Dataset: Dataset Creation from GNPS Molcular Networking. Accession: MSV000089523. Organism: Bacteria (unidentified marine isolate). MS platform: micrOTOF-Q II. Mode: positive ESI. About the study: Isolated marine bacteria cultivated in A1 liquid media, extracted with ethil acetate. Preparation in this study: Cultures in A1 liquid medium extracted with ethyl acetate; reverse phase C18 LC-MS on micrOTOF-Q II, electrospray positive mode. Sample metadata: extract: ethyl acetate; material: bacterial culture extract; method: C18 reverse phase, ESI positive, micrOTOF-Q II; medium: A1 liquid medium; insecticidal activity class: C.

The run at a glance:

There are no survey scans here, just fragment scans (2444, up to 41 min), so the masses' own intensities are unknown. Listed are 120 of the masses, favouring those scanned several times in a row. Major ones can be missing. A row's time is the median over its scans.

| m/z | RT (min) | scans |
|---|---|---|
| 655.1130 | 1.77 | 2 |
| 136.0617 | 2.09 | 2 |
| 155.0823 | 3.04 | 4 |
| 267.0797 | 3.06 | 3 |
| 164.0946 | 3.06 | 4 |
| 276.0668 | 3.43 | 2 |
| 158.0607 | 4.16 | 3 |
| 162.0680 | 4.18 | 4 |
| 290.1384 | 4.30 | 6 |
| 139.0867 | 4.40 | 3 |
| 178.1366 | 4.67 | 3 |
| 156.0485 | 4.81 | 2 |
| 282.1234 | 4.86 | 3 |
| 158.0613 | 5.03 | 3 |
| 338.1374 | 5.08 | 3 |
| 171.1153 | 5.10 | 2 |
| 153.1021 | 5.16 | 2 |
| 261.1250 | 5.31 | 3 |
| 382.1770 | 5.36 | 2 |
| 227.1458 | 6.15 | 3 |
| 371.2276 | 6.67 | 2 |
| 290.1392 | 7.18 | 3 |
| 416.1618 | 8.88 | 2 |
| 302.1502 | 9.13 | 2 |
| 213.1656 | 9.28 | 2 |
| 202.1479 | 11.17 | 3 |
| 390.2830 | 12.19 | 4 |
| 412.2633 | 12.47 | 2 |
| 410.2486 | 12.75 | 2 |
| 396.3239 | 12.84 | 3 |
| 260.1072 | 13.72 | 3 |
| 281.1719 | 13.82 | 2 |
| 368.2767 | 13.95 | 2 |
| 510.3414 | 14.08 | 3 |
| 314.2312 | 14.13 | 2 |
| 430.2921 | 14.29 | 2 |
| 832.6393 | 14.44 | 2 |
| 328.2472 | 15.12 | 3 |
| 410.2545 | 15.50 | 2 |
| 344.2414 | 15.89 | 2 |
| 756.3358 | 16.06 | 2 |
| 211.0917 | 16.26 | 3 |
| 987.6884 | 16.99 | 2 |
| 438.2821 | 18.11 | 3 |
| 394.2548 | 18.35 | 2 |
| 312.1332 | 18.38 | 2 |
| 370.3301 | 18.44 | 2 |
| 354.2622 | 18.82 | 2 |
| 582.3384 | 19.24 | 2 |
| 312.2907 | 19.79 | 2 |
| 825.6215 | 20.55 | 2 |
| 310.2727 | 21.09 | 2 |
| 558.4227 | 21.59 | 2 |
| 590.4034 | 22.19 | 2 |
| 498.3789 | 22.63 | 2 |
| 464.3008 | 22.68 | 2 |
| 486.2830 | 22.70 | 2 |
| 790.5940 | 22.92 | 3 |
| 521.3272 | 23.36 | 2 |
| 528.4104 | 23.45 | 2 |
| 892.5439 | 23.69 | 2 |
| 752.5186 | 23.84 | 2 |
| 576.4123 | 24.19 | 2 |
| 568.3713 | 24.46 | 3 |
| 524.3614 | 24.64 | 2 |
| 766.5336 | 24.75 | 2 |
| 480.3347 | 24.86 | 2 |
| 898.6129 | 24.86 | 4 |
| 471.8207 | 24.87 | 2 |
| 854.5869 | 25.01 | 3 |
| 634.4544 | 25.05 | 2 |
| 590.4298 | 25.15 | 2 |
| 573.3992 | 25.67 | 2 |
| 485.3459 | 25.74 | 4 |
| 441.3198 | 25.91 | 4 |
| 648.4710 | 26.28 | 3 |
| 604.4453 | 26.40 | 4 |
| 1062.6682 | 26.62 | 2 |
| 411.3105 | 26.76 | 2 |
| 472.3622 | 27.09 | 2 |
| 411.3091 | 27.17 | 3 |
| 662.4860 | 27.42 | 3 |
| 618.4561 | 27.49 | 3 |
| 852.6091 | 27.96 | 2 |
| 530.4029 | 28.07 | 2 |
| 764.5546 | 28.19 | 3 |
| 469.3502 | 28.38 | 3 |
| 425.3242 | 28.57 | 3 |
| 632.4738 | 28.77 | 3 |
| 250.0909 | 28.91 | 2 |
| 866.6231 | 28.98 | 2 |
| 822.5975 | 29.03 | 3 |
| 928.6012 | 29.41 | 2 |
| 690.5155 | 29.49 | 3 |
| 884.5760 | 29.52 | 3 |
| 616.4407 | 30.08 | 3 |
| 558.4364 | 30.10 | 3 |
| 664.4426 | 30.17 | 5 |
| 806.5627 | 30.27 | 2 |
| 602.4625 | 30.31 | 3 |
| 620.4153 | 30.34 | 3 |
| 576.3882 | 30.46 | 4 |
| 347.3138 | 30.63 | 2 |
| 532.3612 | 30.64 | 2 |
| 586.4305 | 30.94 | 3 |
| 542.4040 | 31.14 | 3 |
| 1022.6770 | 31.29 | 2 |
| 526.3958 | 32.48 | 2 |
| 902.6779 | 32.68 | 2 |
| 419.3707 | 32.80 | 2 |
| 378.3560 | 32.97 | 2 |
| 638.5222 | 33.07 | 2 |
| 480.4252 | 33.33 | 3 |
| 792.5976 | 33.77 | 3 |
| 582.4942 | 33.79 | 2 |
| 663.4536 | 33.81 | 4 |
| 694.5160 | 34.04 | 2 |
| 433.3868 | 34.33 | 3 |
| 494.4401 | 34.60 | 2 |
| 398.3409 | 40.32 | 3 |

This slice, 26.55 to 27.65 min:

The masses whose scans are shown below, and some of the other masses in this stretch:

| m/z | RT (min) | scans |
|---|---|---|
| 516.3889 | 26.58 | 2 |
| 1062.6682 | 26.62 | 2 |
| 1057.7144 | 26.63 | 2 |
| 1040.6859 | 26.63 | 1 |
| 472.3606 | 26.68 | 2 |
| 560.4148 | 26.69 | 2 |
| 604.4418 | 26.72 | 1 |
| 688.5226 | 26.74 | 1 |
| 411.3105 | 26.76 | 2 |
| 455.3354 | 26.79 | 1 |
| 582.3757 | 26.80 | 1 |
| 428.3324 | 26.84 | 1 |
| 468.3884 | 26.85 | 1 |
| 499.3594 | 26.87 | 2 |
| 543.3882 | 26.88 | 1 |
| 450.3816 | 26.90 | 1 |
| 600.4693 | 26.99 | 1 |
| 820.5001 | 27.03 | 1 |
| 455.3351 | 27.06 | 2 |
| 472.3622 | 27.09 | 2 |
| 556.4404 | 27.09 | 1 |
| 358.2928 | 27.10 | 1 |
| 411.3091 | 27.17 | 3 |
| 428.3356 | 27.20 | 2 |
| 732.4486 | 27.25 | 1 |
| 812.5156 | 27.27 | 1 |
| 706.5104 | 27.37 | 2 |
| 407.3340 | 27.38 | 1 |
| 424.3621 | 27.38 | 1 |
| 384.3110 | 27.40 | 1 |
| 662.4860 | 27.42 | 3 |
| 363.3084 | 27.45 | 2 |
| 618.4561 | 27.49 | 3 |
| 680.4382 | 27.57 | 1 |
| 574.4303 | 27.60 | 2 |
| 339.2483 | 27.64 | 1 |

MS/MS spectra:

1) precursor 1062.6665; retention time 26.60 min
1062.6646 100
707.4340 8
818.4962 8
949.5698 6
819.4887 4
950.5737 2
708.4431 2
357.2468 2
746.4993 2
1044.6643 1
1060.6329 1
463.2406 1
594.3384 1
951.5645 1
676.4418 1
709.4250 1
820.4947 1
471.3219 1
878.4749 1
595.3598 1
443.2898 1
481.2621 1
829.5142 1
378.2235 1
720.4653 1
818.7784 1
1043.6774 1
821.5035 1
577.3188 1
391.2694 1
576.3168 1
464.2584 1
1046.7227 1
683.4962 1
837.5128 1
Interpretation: Tentative composition C52H93N7NaO14+. A better scan would help confirm this. Estimated probability 0.78.

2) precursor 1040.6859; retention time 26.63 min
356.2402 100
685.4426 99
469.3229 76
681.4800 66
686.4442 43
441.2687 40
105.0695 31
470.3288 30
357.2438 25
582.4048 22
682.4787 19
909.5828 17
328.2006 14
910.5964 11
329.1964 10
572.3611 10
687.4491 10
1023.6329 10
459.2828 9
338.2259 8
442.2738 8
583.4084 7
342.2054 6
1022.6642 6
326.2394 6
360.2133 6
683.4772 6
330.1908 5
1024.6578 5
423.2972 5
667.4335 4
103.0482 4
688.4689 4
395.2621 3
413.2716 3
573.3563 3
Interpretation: C52H94N7O14+; most likely C52H93N7O14 as [M+H]+. No structure assigned. Estimated probability 0.88.
Assigned peaks:
- 105.0695: C8H9+
- 1022.6642: C52H92N7O13+ (loss of H2O)
- 1024.6578: C51H90N7O14+ (loss of CH4)

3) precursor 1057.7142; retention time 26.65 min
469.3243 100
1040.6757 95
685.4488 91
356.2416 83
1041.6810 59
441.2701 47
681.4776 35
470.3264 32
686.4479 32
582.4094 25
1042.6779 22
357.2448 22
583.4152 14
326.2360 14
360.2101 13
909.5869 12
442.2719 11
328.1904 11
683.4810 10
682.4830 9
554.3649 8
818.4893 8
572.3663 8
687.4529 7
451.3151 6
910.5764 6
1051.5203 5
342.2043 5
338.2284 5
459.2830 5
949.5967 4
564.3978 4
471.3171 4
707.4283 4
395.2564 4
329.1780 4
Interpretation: Comes out with scan 2, and together they fit one molecule, C52H93N7O14, as [M+H]+ there and [M+NH4]+ here. So this ion is probably C52H97N8O14+.
Assigned peaks:
- 1040.6757: C52H94N7O14+ (loss of NH3)
- 1041.6810: C51H93N8O14+ (loss of CH4)

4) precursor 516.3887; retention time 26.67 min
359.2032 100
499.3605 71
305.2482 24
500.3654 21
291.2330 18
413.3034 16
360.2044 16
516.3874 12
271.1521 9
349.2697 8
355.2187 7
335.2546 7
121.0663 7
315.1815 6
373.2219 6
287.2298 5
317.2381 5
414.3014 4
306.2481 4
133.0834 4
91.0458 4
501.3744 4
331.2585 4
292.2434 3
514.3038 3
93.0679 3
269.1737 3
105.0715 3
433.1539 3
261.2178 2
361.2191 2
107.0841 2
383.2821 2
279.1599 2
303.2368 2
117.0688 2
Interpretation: C28H54NO7+; most likely C28H50O7 as [M+NH4]+. No structure assigned. Estimated probability 0.96.
Assigned peaks:
- 271.1521: C14H23O5+
- 315.1815: C16H27O6+
- 359.2032: C18H31O7+
- 373.2219: C19H33O7+
- 413.3034: C27H41O3+
- 414.3014: C26H40NO3+
- 499.3605: C28H51O7+ (loss of NH3)
- 516.3874: precursor
Ranked candidates for C28H50O7 [M+NH4]+:
- 19% CCCCCCCCCCc1ccc(OCCOCCOCCOCCOCCOCCO)cc1
- 81% none of these

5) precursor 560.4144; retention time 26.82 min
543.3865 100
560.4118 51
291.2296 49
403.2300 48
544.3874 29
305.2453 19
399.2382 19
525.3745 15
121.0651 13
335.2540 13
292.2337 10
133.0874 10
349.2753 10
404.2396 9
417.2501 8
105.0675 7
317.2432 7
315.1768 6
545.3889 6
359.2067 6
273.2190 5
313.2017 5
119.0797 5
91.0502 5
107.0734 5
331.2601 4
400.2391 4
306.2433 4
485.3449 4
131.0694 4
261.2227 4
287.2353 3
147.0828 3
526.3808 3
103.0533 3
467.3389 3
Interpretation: C30H58NO8+; most likely C30H54O8 as [M+NH4]+. No structure assigned. Estimated probability 0.94.
Assigned peaks:
- 121.0651: C8H9O+
- 131.0694: C6H11O3+
- 273.2190: C19H29O+
- 291.2296: C19H31O2+
- 305.2453: C20H33O2+
- 306.2433: C19H32NO2+
- 313.2017: C17H29O5+
- 315.1768: C16H27O6+
- 359.2067: C18H31O7+
- 403.2300: C20H35O8+
- 417.2501: C21H37O8+
- 485.3449: C27H49O7+ (loss of C3H9NO)
- 525.3745: C30H53O7+ (loss of H2O + NH3)
- 543.3865: C30H55O8+ (loss of NH3)
- 560.4118: precursor

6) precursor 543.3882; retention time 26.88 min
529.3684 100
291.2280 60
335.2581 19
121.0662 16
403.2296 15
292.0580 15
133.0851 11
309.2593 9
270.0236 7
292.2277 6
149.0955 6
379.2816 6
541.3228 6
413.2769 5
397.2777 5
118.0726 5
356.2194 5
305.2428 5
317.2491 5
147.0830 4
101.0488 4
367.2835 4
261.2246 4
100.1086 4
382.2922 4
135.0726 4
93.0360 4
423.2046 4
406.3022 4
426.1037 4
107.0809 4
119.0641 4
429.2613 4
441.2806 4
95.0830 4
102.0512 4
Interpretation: Tentative composition C30H55O8+. This ion alone may not settle the call. Estimated probability 0.89.
Assigned peaks:
- 149.0955: C10H13O+
- 291.2280: C19H31O2+
- 305.2428: C20H33O2+
- 335.2581: C21H35O3+
- 367.2835: C22H39O4+
- 379.2816: C23H39O4+
- 397.2777: C19H41O8+
- 403.2296: C20H35O8+
- 529.3684: C29H53O8+ (loss of CH2)

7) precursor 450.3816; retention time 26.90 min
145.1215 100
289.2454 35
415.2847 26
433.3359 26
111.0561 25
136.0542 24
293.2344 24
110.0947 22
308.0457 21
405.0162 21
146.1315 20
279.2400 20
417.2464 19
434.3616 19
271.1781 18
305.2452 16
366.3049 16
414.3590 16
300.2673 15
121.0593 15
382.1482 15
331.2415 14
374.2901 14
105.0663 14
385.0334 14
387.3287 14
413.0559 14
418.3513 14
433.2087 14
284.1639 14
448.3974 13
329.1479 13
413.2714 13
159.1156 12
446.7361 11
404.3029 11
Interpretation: Neutral losses: CH4O to 418.3513, 2 H2O to 414.3590. Small ions: 111.0561 C5H7N2O+.

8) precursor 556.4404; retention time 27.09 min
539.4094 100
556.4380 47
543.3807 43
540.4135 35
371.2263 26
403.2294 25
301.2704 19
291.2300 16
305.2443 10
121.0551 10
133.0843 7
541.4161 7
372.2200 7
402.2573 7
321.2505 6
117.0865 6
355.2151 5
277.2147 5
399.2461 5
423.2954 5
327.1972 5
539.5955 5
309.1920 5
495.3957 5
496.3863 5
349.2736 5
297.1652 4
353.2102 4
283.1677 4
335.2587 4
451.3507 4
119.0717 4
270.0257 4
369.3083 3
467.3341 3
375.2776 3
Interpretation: The ion is C28H62NO9+. Estimated probability 0.98.
Assigned peaks:
- 133.0843: C6H13O3+
- 277.2147: C18H29O2+
- 291.2300: C19H31O2+
- 301.2704: C18H37O3+
- 305.2443: C20H33O2+
- 327.1972: C14H31O8+
- 371.2263: C16H35O9+
- 372.2200: C15H34NO9+
- 496.3863: C25H54NO8+ (loss of C3H8O)
- 539.4094: C28H59O9+ (loss of NH3)
- 556.4380: precursor

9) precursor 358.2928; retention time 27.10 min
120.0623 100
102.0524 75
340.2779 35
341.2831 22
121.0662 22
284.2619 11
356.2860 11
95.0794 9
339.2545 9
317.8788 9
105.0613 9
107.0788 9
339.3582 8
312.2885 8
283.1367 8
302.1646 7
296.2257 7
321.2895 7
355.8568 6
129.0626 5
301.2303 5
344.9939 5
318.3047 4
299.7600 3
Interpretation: Tentative composition C20H40NO4+. Some main peaks are unassigned, so the spectrum may be mixed.

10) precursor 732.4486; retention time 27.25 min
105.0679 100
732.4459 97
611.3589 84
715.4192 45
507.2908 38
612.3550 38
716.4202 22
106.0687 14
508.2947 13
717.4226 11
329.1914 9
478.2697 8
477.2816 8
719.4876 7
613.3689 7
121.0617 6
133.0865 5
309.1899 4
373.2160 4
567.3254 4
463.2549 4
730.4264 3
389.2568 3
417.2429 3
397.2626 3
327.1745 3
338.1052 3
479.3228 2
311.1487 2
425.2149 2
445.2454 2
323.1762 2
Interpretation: Ranked ion formulas (unconfirmed): C44H62NO8+ 0.30. Neutral losses: NH3 to 715.4192.

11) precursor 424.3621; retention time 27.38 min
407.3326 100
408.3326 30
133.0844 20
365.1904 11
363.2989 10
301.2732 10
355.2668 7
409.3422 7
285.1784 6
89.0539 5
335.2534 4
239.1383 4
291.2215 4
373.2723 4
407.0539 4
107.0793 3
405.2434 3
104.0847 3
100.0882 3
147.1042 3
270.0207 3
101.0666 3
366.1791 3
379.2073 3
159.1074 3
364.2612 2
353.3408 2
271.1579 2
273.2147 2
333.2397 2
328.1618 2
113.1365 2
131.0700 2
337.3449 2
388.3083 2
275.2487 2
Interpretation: The ion is C22H50NO6+. Estimated probability 0.96. Class: Organooxygen compounds.
Assigned peaks:
- 407.3326: C22H47O6+ (loss of NH3)
- 408.3326: C21H46NO6+ (loss of CH4)

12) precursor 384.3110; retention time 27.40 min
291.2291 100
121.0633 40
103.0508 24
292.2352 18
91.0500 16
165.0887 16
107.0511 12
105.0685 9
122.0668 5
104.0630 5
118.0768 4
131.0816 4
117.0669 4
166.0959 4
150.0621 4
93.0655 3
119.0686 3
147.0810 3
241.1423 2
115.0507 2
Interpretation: C22H42NO4+; most likely C22H38O4 as [M+NH4]+. No structure assigned. Estimated probability 0.92.
Assigned peaks:
- 105.0685: C8H9+
- 121.0633: C8H9O+
- 165.0887: C10H13O2+
- 291.2291: C19H31O2+
Ranked candidates for C22H38O4 [M+NH4]+:
- 46% 1-[2-[2-(2-methoxyethoxy)ethoxy]ethoxy]-4-nonylbenzene, CCCCCCCCCc1ccc(OCCOCCOCCOC)cc1
- 54% none of these

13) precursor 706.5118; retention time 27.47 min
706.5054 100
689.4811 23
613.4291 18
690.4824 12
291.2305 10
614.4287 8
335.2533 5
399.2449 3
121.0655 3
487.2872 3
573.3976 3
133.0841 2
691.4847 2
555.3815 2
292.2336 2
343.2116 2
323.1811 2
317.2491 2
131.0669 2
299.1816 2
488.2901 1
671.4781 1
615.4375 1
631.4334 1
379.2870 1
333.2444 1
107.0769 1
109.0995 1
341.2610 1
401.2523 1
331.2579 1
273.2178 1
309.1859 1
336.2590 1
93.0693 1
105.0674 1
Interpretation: Tentative composition C37H72NO11+. Estimated probability 0.61.
Assigned peaks:
- 109.0995: C8H13+
- 121.0655: C8H9O+
- 273.2178: C19H29O+
- 291.2305: C19H31O2+
- 317.2491: C21H33O2+
- 331.2579: C22H35O2+
- 335.2533: C21H35O3+
- 343.2116: C18H31O6+
- 401.2523: C21H37O7+
- 573.3976: C31H57O9+
- 613.4291: C34H61O9+
- 615.4375: C34H63O9+ (loss of C3H9NO2)
- 631.4334: C34H63O10+ (loss of C3H9NO)
- 689.4811: C37H69O11+ (loss of NH3)
- 690.4824: C36H68NO11+ (loss of CH4)
- 706.5054: precursor

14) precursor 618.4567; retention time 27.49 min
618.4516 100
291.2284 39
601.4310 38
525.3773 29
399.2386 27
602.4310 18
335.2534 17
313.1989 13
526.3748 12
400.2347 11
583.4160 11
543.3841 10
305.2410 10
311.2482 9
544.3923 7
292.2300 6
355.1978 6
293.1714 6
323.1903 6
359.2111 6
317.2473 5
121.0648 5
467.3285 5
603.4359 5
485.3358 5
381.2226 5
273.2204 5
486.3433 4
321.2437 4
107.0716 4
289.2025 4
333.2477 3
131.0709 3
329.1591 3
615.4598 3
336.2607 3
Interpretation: C33H64NO9+; most likely C33H60O9 as [M+NH4]+. No structure assigned. Estimated probability 0.80.
Assigned peaks:
- 121.0648: C8H9O+
- 131.0709: C6H11O3+
- 273.2204: C19H29O+
- 291.2284: C19H31O2+
- 293.1714: C17H25O4+
- 313.1989: C17H29O5+
- 317.2473: C21H33O2+
- 329.1591: C16H25O7+
- 335.2534: C21H35O3+
- 355.1978: C15H31O9+
- 486.3433: C26H48NO7+
- 525.3773: C30H53O7+
- 543.3841: C30H55O8+ (loss of C3H9NO)
- 583.4160: C33H59O8+ (loss of H2O + NH3)
- 601.4310: C33H61O9+ (loss of NH3)
- 618.4516: precursor

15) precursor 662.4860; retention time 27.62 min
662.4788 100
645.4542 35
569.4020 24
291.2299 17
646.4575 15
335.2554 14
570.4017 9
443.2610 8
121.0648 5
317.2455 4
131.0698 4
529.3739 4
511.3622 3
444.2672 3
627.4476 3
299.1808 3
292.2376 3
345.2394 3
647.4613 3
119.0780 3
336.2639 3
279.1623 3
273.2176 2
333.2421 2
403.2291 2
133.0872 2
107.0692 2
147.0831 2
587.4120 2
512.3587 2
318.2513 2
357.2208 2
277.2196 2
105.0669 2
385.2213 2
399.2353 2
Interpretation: C35H68NO10+; most likely C35H64O10 as [M+NH4]+. No structure assigned. Estimated probability 0.78.
Assigned peaks:
- 107.0692: C4H11O3+
- 121.0648: C8H9O+
- 131.0698: C6H11O3+
- 273.2176: C19H29O+
- 291.2299: C19H31O2+
- 317.2455: C21H33O2+
- 333.2421: C21H33O3+
- 335.2554: C21H35O3+
- 345.2394: C22H33O3+
- 357.2208: C26H29O+
- 403.2291: C20H35O8+
- 529.3739: C29H53O8+
- 569.4020: C32H57O8+
- 587.4120: C32H59O9+ (loss of C3H9NO)
- 627.4476: C35H63O9+ (loss of H2O + NH3)
- 645.4542: C35H65O10+ (loss of NH3)
- 662.4788: precursor

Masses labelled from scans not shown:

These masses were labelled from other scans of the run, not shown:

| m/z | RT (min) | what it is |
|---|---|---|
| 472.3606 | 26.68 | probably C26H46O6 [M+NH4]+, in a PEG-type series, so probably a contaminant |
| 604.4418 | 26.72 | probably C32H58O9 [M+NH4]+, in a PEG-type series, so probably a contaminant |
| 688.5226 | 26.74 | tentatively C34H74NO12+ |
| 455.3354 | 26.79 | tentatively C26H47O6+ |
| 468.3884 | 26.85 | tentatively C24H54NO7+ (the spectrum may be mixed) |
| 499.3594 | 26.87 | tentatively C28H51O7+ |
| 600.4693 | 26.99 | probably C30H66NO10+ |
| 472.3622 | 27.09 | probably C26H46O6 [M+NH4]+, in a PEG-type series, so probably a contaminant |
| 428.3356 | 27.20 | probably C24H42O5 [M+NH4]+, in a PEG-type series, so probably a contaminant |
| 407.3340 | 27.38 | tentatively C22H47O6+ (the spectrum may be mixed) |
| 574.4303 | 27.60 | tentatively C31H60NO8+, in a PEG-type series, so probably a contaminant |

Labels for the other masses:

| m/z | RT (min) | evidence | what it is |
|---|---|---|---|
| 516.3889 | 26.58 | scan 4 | probably C28H50O7 [M+NH4]+, in a PEG-type series, so probably a contaminant |
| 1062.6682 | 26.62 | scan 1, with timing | probably [M+Na]+ of the molecule that gives 1040.6859 (C52H93N7O14) |
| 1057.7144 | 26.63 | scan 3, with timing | probably [M+NH4]+ of the molecule that gives 1040.6859 (C52H93N7O14) |
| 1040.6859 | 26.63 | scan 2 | probably C52H93N7O14 [M+H]+ |
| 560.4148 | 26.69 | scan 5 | probably C30H54O8 [M+NH4]+, in a PEG-type series, so probably a contaminant |
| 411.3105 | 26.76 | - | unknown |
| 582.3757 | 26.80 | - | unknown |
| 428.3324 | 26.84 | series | likely a PEG-type polymer or detergent, one of a series with steps of C2H4O |
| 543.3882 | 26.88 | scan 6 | tentatively C30H55O8+ |
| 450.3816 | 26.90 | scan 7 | unknown |
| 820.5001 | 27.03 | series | likely a PEG-type polymer or detergent, one of a series with steps of C2H4O |
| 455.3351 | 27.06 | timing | probably [M+H]+ of the molecule that gives 472.3622 (C26H46O6), in a PEG-type series, so probably a contaminant |
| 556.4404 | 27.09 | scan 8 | C28H62NO9+ |
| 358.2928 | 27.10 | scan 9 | tentatively C20H40NO4+ (the spectrum may be mixed) |
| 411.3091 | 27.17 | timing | probably [M+H]+ of the molecule that gives 428.3356 (C24H42O5), in a PEG-type series, so probably a contaminant |
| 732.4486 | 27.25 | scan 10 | unknown |
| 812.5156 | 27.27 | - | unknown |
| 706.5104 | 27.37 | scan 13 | tentatively C37H72NO11+, in a PEG-type series, so probably a contaminant |
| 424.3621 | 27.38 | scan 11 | C22H50NO6+ |
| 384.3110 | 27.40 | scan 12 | probably C22H38O4 [M+NH4]+, in a PEG-type series, so probably a contaminant |
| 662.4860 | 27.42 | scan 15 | probably C35H64O10 [M+NH4]+, in a PEG-type series, so probably a contaminant |
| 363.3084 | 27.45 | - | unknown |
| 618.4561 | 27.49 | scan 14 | probably C33H60O9 [M+NH4]+, in a PEG-type series, so probably a contaminant |
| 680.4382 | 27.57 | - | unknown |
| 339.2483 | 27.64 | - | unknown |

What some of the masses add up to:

- At 26.63 min, 3 masses probably come from one molecule, C52H93N7O14: 1040.6859 [M+H]+, 1062.6682 [M+Na]+ and 1057.7144 [M+NH4]+.
- At 27.09 min, 2 masses probably come from one molecule, C26H46O6, in a PEG-type series, so probably a contaminant: 472.3622 [M+NH4]+ and 455.3351 [M+H]+.
- At 27.20 min, 2 masses probably come from one molecule, C24H42O5, in a PEG-type series, so probably a contaminant: 428.3356 [M+NH4]+ and 411.3091 [M+H]+.